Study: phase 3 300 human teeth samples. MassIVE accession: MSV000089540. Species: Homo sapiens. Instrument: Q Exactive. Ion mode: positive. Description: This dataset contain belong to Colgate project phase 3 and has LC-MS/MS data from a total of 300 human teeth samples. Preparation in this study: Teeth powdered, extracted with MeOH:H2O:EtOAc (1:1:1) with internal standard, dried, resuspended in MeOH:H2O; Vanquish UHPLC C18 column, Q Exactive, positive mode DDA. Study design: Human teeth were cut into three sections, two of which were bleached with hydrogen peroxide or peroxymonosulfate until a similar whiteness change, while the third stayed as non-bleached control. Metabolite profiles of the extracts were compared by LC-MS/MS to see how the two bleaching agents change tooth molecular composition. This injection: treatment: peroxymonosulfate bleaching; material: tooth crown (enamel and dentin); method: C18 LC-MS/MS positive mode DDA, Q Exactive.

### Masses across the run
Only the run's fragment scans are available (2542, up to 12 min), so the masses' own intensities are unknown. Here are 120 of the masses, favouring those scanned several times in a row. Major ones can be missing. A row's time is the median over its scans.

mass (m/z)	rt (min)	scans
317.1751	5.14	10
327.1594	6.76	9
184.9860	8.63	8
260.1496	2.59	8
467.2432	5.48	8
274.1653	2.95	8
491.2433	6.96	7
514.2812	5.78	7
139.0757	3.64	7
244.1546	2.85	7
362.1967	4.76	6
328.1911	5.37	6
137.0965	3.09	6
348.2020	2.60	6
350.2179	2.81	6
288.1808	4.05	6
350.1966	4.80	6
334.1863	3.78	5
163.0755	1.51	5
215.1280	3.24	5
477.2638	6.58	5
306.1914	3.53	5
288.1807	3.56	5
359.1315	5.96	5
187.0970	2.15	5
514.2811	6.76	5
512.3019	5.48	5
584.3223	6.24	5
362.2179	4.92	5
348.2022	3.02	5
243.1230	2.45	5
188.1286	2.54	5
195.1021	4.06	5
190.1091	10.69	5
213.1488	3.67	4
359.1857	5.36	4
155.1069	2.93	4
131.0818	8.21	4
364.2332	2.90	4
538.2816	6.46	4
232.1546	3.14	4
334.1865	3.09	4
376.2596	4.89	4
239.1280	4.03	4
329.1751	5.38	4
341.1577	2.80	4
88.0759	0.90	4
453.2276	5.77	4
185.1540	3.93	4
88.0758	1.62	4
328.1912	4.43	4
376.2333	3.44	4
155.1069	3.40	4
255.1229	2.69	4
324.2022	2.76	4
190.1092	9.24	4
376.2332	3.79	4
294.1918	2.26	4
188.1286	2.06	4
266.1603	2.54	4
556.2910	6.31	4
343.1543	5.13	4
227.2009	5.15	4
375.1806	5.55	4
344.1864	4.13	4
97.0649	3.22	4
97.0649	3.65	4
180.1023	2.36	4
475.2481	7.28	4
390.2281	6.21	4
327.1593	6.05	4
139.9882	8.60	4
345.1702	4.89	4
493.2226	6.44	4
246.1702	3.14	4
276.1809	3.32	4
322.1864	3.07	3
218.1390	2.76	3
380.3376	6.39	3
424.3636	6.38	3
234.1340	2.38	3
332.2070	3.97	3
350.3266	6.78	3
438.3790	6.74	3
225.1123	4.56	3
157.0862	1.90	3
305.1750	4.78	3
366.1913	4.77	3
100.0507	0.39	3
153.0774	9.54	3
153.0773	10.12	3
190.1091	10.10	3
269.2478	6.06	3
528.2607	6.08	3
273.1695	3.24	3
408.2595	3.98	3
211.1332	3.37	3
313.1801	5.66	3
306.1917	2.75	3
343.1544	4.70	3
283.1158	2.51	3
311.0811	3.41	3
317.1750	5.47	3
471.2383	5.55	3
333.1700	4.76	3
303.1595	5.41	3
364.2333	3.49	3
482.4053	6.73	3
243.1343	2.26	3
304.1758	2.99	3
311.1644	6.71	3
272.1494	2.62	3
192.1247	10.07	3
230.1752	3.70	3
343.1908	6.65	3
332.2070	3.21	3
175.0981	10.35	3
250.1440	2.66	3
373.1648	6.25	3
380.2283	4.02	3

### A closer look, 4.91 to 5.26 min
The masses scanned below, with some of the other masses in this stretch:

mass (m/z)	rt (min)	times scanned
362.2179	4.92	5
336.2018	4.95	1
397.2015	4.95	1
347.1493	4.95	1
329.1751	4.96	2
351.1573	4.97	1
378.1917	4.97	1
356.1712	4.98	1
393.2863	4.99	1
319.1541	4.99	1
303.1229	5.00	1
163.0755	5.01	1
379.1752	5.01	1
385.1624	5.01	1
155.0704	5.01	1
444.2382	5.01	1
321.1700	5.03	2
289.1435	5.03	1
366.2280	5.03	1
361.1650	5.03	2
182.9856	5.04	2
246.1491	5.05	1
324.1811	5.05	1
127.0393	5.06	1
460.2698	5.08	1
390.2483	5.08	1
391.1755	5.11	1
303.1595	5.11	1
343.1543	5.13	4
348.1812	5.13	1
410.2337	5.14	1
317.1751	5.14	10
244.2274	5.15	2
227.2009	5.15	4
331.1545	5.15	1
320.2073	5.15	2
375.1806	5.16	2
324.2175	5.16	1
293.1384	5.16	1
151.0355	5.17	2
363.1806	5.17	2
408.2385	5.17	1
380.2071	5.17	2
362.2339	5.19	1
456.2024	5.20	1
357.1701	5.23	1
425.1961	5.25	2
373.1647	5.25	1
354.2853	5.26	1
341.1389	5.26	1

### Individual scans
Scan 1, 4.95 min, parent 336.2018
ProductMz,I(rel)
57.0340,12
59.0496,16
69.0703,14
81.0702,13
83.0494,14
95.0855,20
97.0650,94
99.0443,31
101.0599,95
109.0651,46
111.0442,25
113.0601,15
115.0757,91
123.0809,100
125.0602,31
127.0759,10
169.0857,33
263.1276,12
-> Likely formula C15H26O7 ([M+NH4]+, ion C15H30NO7+). Estimated probability 0.87.
Annotated peaks: 169.0857: C9H13O3+; 127.0759: C7H11O2+; 125.0602: C7H9O2+; 115.0757: C6H11O2+; 113.0601: C6H9O2+; 111.0442: C6H7O2+; 109.0651: C7H9O+; 101.0599: C5H9O2+; 99.0443: C5H7O2+; 97.0650: C6H9O+; 95.0855: C7H11+; 83.0494: C5H7O+; 81.0702: C6H9+; 69.0703: C5H9+; 59.0496: C3H7O+; 57.0340: C3H5O+

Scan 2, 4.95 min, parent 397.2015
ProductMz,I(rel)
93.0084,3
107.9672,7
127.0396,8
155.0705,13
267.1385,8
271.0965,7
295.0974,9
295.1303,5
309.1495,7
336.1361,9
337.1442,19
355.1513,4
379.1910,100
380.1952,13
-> Best ion formula, uncertain: C24H29O5+. Estimated probability 0.77.
Annotated peaks: 379.1910: C24H27O4+ loss of H2O; 337.1442: C21H21O4+ loss of C3H8O; 309.1495: C20H21O3+ loss of C4H8O2; 295.0974: C18H15O4+ loss of C6H14O; 271.0965: C16H15O4+ loss of C8H14O; 267.1385: C18H19O2+ loss of C6H10O3; 155.0705: C8H11O3+; 127.0396: C6H7O3+

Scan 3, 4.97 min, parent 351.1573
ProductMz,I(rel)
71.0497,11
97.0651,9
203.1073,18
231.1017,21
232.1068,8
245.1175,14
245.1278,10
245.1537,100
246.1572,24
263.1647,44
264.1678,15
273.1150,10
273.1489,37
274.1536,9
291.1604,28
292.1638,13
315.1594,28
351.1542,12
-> Likely formula C20H24O4 ([M+Na]+, ion C20H24NaO4+). Another ion of the same compound would help confirm this. Estimated probability 0.91.
Annotated peaks: 351.1542: C20H24NaO4+ (precursor); 315.1594: C19H23O4+ loss of CHNa; 291.1604: C17H23O4+ loss of C3HNa; 273.1489: C17H21O3+ loss of C3H3NaO; 263.1647: C16H23O3+ loss of C4HNaO; 245.1537: C16H21O2+ loss of C4H3NaO2; 245.1175: C15H17O3+ loss of C5H7NaO; 231.1017: C14H15O3+ loss of C6H9NaO; 203.1073: C13H15O2+ loss of C7H9NaO2; 97.0651: C6H9O+; 71.0497: C4H7O+

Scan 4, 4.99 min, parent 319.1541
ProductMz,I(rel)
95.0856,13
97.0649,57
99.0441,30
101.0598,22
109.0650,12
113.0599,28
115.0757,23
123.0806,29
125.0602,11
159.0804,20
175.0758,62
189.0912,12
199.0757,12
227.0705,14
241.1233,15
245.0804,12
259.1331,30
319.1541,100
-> Composition C18H23O5+; not identified further. Estimated probability 0.99.
Chance of each structure for C18H22O5 [M+H]+: COc1cccc(C2C(C(C)=O)C(=O)CC(C)(O)C2C(C)=O)c1: 0.29; COc1ccc(C2C(C(C)=O)=C(O)CC(C)(O)C2C(C)=O)cc1: 0.04; none of these: 0.67
Annotated peaks: 319.1541: C18H23O5+ (precursor); 259.1331: C16H19O3+ loss of C2H4O2; 245.0804: C14H13O4+ loss of C4H10O; 241.1233: C16H17O2+ loss of C2H6O3; 199.0757: C13H11O2+ loss of C5H12O3; 189.0912: C12H13O2+ loss of C6H10O3; 175.0758: C11H11O2+ loss of C7H12O3; 159.0804: C11H11O+ loss of C7H12O4; 125.0602: C7H9O2+ loss of C11H14O3; 115.0757: C6H11O2+; 113.0599: C6H9O2+; 109.0650: C7H9O+; 101.0598: C5H9O2+; 99.0441: C5H7O2+; 97.0649: C6H9O+; 95.0856: C7H11+

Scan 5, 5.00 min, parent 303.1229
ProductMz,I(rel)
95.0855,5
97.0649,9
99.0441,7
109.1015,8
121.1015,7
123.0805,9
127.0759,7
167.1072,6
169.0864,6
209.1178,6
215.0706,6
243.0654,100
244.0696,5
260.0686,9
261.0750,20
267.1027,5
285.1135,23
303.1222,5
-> Composition C17H19O5+; not identified further. Estimated probability 1.00.
Annotated peaks: 303.1222: C17H19O5+ (precursor); 285.1135: C17H17O4+ loss of H2O; 267.1027: C17H15O3+ loss of 2 H2O; 261.0750: C14H13O5+ loss of C3H6; 243.0654: C14H11O4+ loss of C3H8O; 215.0706: C13H11O3+ loss of C4H8O2; 169.0864: C9H13O3+ loss of C8H6O2; 167.1072: C10H15O2+ loss of C7H4O3; 127.0759: C7H11O2+ loss of C10H8O3; 121.1015: C9H13+ loss of C8H6O5; 109.1015: C8H13+ loss of C9H6O5; 99.0441: C5H7O2+; 97.0649: C6H9O+; 95.0855: C7H11+

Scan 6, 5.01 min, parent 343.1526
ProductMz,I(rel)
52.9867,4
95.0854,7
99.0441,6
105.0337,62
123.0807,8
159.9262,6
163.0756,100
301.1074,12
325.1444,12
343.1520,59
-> Tentative formulas, best first: C20H23O5+, score 0.85. Under C20H23O5+: peaks explained: 325.1444 C20H21O4+, 301.1074 C17H17O5+, 163.0756 C10H11O2+, 105.0337 C7H5O+, 99.0441 C5H7O2+, 95.0854 C7H11+.

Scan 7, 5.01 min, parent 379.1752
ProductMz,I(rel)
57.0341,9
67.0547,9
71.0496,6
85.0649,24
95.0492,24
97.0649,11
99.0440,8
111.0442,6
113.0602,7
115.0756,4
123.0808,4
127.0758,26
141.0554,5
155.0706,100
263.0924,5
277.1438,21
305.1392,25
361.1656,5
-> Likely formula C20H26O7 ([M+H]+, ion C20H27O7+). Estimated probability 0.89.
Annotated peaks: 361.1656: C20H25O6+ loss of H2O; 305.1392: C17H21O5+ loss of C3H6O2; 277.1438: C16H21O4+ loss of C4H6O3; 263.0924: C14H15O5+ loss of C6H12O2; 155.0706: C8H11O3+; 141.0554: C7H9O3+; 127.0758: C7H11O2+; 113.0602: C6H9O2+; 111.0442: C6H7O2+; 99.0440: C5H7O2+; 97.0649: C6H9O+; 95.0492: C6H7O+; 85.0649: C5H9O+; 71.0496: C4H7O+; 67.0547: C5H7+; 57.0341: C3H5O+

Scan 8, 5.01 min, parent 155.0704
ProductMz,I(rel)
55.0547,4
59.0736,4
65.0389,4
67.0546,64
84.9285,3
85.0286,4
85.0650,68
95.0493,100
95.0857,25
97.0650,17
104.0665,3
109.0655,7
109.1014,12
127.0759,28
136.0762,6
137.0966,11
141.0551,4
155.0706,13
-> Composition C8H11O3+; not identified further. Estimated probability 1.00.
Annotated peaks: 155.0706: C8H11O3+ (precursor); 141.0551: C7H9O3+ loss of CH2; 127.0759: C7H11O2+ loss of CO; 109.0655: C7H9O+ loss of CH2O2; 97.0650: C6H9O+ loss of C2H2O2; 95.0493: C6H7O+ loss of C2H4O2; 85.0650: C5H9O+ loss of C3H2O2; 85.0286: C4H5O2+ loss of C4H6O; 67.0546: C5H7+ loss of C3H4O3; 55.0547: C4H7+ loss of C4H4O3

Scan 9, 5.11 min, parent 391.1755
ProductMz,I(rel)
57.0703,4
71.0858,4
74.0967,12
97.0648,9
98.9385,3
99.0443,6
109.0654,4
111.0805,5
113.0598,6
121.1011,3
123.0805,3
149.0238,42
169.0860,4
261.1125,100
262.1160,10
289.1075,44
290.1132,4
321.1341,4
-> Likely formula C21H26O7 ([M+H]+, ion C21H27O7+). Estimated probability 0.94.
Annotated peaks: 321.1341: C17H21O6+ loss of C4H6O; 289.1075: C16H17O5+ loss of C5H10O2; 261.1125: C15H17O4+ loss of C6H10O3; 149.0238: C8H5O3+; 113.0598: C6H9O2+; 111.0805: C7H11O+; 109.0654: C7H9O+; 99.0443: C5H7O2+; 97.0648: C6H9O+; 71.0858: C5H11+; 57.0703: C4H9+

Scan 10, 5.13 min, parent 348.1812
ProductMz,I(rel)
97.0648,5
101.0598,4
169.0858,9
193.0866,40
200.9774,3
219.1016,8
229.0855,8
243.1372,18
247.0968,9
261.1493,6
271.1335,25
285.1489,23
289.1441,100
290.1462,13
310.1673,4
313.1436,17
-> Composition C19H26NO5+; not identified further. Estimated probability 0.95.
Annotated peaks: 313.1436: C19H21O4+ loss of H2O + NH3; 289.1441: C17H21O4+ loss of C2H5NO; 285.1489: C18H21O3+ loss of CH5NO2; 271.1335: C17H19O3+ loss of C2H7NO2; 261.1493: C16H21O3+ loss of C3H5NO2; 247.0968: C14H15O4+ loss of C5H11NO; 243.1372: C16H19O2+ loss of C3H7NO3; 229.0855: C14H13O3+ loss of C5H13NO2; 219.1016: C13H15O3+ loss of C6H11NO2; 193.0866: C11H13O3+ loss of C8H13NO2; 169.0858: C9H13O3+ loss of C10H13NO2; 101.0598: C5H9O2+; 97.0648: C6H9O+

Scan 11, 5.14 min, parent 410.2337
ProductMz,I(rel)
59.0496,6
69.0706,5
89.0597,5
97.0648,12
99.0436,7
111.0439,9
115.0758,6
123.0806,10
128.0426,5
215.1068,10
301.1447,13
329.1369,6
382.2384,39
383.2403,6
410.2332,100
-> Neutral losses: CO to 382.2384. Tentative formulas, best first: C25H32NO4+, score 0.86. The first would be C25H31NO4 as [M+H]+. Under C25H32NO4+: fragment formulas: 382.2384 C24H32NO3+, 301.1447 C18H21O4+, 215.1068 C14H15O2+, 115.0758 C6H11O2+, 111.0439 C6H7O2+, 99.0436 C5H7O2+, 97.0648 C6H9O+, 69.0706 C5H9+, 59.0496 C3H7O+.

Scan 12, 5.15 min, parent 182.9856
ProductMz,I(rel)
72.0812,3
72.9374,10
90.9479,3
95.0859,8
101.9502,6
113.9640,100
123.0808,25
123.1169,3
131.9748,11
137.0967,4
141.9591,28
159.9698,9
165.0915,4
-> Reads as inorganic or metal-containing ion. Estimated probability 0.80.

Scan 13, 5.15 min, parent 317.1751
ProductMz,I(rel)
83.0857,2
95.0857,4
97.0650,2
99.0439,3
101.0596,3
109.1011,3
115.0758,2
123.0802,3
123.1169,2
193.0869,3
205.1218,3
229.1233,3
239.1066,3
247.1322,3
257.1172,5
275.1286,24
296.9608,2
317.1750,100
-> Best ion formula, uncertain: C19H25O4+. A better scan would help confirm this. Estimated probability 0.89.
Annotated peaks: 317.1750: C19H25O4+ (precursor); 275.1286: C16H19O4+ loss of C3H6; 257.1172: C16H17O3+ loss of C3H8O; 247.1322: C15H19O3+ loss of C4H6O; 239.1066: C16H15O2+; 229.1233: C15H17O2+ loss of C4H8O2; 205.1218: C13H17O2+ loss of C6H8O2; 193.0869: C11H13O3+ loss of C8H12O; 123.1169: C9H15+ loss of C10H10O4; 115.0758: C6H11O2+; 109.1011: C8H13+; 101.0596: C5H9O2+; 99.0439: C5H7O2+; 97.0650: C6H9O+; 95.0857: C7H11+; 83.0857: C6H11+

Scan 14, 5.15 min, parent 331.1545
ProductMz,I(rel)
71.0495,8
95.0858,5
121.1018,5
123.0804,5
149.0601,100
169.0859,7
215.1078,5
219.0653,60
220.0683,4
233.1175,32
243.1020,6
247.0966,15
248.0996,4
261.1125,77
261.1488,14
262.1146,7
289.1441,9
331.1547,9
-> Composition C19H23O5+; not identified further. Estimated probability 0.99.
Annotated peaks: 331.1547: C19H23O5+ (precursor); 289.1441: C17H21O4+ loss of C2H2O; 261.1488: C16H21O3+ loss of C3H2O2; 261.1125: C15H17O4+ loss of C4H6O; 247.0966: C14H15O4+ loss of C5H8O; 243.1020: C15H15O3+ loss of C4H8O2; 233.1175: C14H17O3+ loss of C5H6O2; 219.0653: C12H11O4+ loss of C7H12O; 215.1078: C14H15O2+ loss of C5H8O3; 169.0859: C9H13O3+ loss of C10H10O2; 149.0601: C9H9O2+ loss of C10H14O3; 121.1018: C9H13+; 95.0858: C7H11+; 71.0495: C4H7O+

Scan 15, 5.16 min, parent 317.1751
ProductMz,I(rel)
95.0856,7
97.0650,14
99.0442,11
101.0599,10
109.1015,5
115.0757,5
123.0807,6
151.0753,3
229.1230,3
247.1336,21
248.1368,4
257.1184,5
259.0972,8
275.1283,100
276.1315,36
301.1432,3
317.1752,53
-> Likely formula C19H24O4 ([M+H]+, ion C19H25O4+). Estimated probability 0.77.
Annotated peaks: 317.1752: C19H25O4+ (precursor); 275.1283: C16H19O4+ loss of C3H6; 259.0972: C15H15O4+ loss of C4H10; 257.1184: C16H17O3+ loss of C3H8O; 247.1336: C15H19O3+ loss of C4H6O; 115.0757: C6H11O2+; 109.1015: C8H13+; 101.0599: C5H9O2+; 99.0442: C5H7O2+; 97.0650: C6H9O+; 95.0856: C7H11+

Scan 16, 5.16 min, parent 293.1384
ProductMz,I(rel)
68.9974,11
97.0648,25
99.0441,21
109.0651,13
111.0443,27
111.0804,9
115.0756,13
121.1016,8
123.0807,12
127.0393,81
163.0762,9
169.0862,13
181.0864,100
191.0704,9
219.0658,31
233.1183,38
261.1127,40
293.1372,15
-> Composition C16H21O5+; not identified further. Estimated probability 0.97.
Annotated peaks: 293.1372: C16H21O5+ (precursor); 261.1127: C15H17O4+ loss of CH4O; 233.1183: C14H17O3+ loss of C2H4O2; 219.0658: C12H11O4+ loss of C4H10O; 191.0704: C11H11O3+ loss of C5H10O2; 181.0864: C10H13O3+ loss of C6H8O2; 169.0862: C9H13O3+ loss of C7H8O2; 163.0762: C10H11O2+ loss of C6H10O3; 127.0393: C6H7O3+ loss of C10H14O2; 121.1016: C9H13+ loss of C7H8O5; 115.0756: C6H11O2+ loss of C10H10O3; 111.0804: C7H11O+ loss of C9H10O4; 111.0443: C6H7O2+ loss of C10H14O3; 109.0651: C7H9O+ loss of C9H12O4; 99.0441: C5H7O2+ loss of C11H14O3; 97.0648: C6H9O+ loss of C10H12O4; 68.9974: C3HO2+

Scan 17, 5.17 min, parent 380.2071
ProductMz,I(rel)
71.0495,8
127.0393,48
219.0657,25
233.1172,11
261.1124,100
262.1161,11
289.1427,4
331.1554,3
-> Likely formula C20H26O6 ([M+NH4]+, ion C20H30NO6+). Estimated probability 0.89.
Annotated peaks: 289.1427: C17H21O4+ loss of C3H9NO2; 261.1124: C15H17O4+ loss of C5H13NO2; 233.1172: C14H17O3+ loss of C6H13NO3; 219.0657: C12H11O4+ loss of C8H19NO2; 127.0393: C6H7O3+; 71.0495: C4H7O+

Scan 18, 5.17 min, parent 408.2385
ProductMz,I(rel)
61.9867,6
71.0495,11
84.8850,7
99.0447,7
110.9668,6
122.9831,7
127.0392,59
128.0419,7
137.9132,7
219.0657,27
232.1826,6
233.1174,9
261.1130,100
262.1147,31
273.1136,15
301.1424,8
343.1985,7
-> Best ion formula, uncertain: C22H34NO6+. Estimated probability 0.63.
Annotated peaks: 261.1130: C15H17O4+ loss of C7H17NO2; 233.1174: C14H17O3+ loss of C8H17NO3; 219.0657: C12H11O4+ loss of C10H23NO2; 127.0392: C6H7O3+; 99.0447: C5H7O2+; 71.0495: C4H7O+

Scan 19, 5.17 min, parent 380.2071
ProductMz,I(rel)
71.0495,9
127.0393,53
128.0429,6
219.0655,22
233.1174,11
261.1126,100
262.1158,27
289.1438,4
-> Likely formula C20H26O6 ([M+NH4]+, ion C20H30NO6+). Estimated probability 0.89.
Annotated peaks: 261.1126: C15H17O4+ loss of C5H13NO2; 233.1174: C14H17O3+ loss of C6H13NO3; 219.0655: C12H11O4+ loss of C8H19NO2; 127.0393: C6H7O3+; 71.0495: C4H7O+

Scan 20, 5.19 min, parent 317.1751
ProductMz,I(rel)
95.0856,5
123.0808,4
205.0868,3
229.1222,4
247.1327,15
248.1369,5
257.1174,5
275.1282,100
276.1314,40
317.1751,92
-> Likely formula C19H24O4 ([M+H]+, ion C19H25O4+). Estimated probability 0.78.
Annotated peaks: 317.1751: C19H25O4+ (precursor); 275.1282: C16H19O4+ loss of C3H6; 257.1174: C16H17O3+ loss of C3H8O; 247.1327: C15H19O3+ loss of C4H6O; 95.0856: C7H11+

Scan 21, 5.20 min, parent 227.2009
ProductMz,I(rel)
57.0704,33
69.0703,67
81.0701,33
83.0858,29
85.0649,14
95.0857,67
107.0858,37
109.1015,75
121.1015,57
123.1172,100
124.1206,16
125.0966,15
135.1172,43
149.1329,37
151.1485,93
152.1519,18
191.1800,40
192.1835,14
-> Composition C14H27O2+; not identified further. Estimated probability 1.00.
Annotated peaks: 191.1800: C14H23+ loss of 2 H2O; 151.1485: C11H19+ loss of C3H8O2; 149.1329: C11H17+; 125.0966: C8H13O+ loss of C6H14O; 123.1172: C9H15+ loss of C5H12O2; 121.1015: C9H13+; 109.1015: C8H13+ loss of C6H14O2; 107.0858: C8H11+; 95.0857: C7H11+ loss of C7H16O2; 85.0649: C5H9O+ loss of C9H18O; 83.0858: C6H11+ loss of C8H16O2; 81.0701: C6H9+ loss of C8H18O2; 69.0703: C5H9+ loss of C9H18O2; 57.0704: C4H9+ loss of C10H18O2

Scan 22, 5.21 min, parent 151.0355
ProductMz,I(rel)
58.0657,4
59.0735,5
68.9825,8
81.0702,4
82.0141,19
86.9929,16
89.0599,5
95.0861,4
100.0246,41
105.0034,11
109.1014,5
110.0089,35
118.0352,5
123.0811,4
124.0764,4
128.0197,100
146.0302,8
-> Likely magnesium adduct ion: MgC5H7N2O2+. Estimated probability 0.79.

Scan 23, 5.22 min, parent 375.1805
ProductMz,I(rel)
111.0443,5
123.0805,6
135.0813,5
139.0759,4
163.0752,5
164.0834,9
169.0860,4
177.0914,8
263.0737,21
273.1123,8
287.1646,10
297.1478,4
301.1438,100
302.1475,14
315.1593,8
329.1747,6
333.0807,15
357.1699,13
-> Composition C21H27O6+; not identified further. Estimated probability 0.99.
Annotated peaks: 357.1699: C21H25O5+ loss of H2O; 329.1747: C20H25O4+ loss of CH2O2; 315.1593: C19H23O4+ loss of C2H4O2; 301.1438: C18H21O4+ loss of C3H6O2; 297.1478: C19H21O3+ loss of C2H6O3; 287.1646: C18H23O3+ loss of C3H4O3; 273.1123: C16H17O4+ loss of C5H10O2; 177.0914: C11H13O2+ loss of C10H14O4; 169.0860: C9H13O3+; 163.0752: C10H11O2+; 139.0759: C8H11O2+; 135.0813: C9H11O+; 111.0443: C6H7O2+

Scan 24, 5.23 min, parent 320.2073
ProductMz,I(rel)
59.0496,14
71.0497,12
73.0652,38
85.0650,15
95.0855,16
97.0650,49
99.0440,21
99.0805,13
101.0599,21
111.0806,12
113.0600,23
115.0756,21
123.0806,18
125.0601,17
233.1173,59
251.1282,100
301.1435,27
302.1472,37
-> Best ion formula, uncertain: C15H30NO6+. Estimated probability 0.75.
Annotated peaks: 125.0601: C7H9O2+; 115.0756: C6H11O2+; 113.0600: C6H9O2+; 111.0806: C7H11O+; 101.0599: C5H9O2+; 99.0805: C6H11O+; 99.0440: C5H7O2+; 97.0650: C6H9O+; 95.0855: C7H11+; 85.0650: C5H9O+; 73.0652: C4H9O+; 71.0497: C4H7O+; 59.0496: C3H7O+

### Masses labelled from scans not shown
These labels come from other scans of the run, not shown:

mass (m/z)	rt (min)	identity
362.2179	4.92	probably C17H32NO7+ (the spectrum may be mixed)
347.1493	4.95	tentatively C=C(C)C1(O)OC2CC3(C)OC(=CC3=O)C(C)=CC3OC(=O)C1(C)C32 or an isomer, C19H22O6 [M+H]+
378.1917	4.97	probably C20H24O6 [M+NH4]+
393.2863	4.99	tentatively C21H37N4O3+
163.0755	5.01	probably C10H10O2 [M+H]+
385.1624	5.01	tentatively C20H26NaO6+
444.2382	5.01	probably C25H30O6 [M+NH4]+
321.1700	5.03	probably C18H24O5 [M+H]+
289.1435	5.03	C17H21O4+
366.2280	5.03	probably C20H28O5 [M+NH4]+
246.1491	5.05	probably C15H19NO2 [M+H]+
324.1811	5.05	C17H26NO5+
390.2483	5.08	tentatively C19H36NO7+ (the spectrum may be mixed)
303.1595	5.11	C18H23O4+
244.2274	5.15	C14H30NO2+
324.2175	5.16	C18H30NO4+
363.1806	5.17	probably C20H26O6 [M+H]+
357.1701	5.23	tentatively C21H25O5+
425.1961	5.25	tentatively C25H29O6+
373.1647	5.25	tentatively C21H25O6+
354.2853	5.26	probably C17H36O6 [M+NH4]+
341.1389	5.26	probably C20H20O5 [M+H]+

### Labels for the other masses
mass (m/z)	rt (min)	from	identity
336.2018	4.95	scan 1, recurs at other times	probably C15H26O7 [M+NH4]+ (perhaps background, or a peak's tail)
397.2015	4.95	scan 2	tentatively C24H29O5+
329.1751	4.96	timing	probably [M+H]+ of the molecule that gives 351.1573 (C20H24O4)
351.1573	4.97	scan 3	probably C20H24O4 [M+Na]+
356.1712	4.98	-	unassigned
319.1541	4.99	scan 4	C18H23O5+
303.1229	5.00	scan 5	C17H19O5+
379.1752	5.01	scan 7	probably C20H26O7 [M+H]+
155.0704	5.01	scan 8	C8H11O3+
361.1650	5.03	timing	probably [M+H]+ of the molecule that gives 378.1917 (C20H24O6)
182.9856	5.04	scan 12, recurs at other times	probably an inorganic or metal-containing ion (perhaps background, or a peak's tail)
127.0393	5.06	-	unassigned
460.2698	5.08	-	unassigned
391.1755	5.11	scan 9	probably C21H26O7 [M+H]+
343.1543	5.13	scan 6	unassigned
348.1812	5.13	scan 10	C19H26NO5+
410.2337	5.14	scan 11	unassigned
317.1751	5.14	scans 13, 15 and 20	probably C19H24O4 [M+H]+
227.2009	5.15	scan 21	C14H27O2+
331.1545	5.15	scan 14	C19H23O5+
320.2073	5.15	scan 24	tentatively C15H30NO6+
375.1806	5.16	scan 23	C21H27O6+
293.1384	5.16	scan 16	C16H21O5+
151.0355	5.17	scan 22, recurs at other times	probably a magnesium adduct ion (perhaps background, or a peak's tail)
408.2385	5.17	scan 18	tentatively C22H34NO6+
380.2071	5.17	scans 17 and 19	probably C20H26O6 [M+NH4]+
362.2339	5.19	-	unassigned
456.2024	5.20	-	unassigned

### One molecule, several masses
- At 4.97 min, 2 masses probably come from one molecule, C20H24O4: 351.1573 [M+Na]+ and 329.1751 [M+H]+.
- At 4.97 min, 2 masses probably come from one molecule, C20H24O6: 378.1917 [M+NH4]+ and 361.1650 [M+H]+.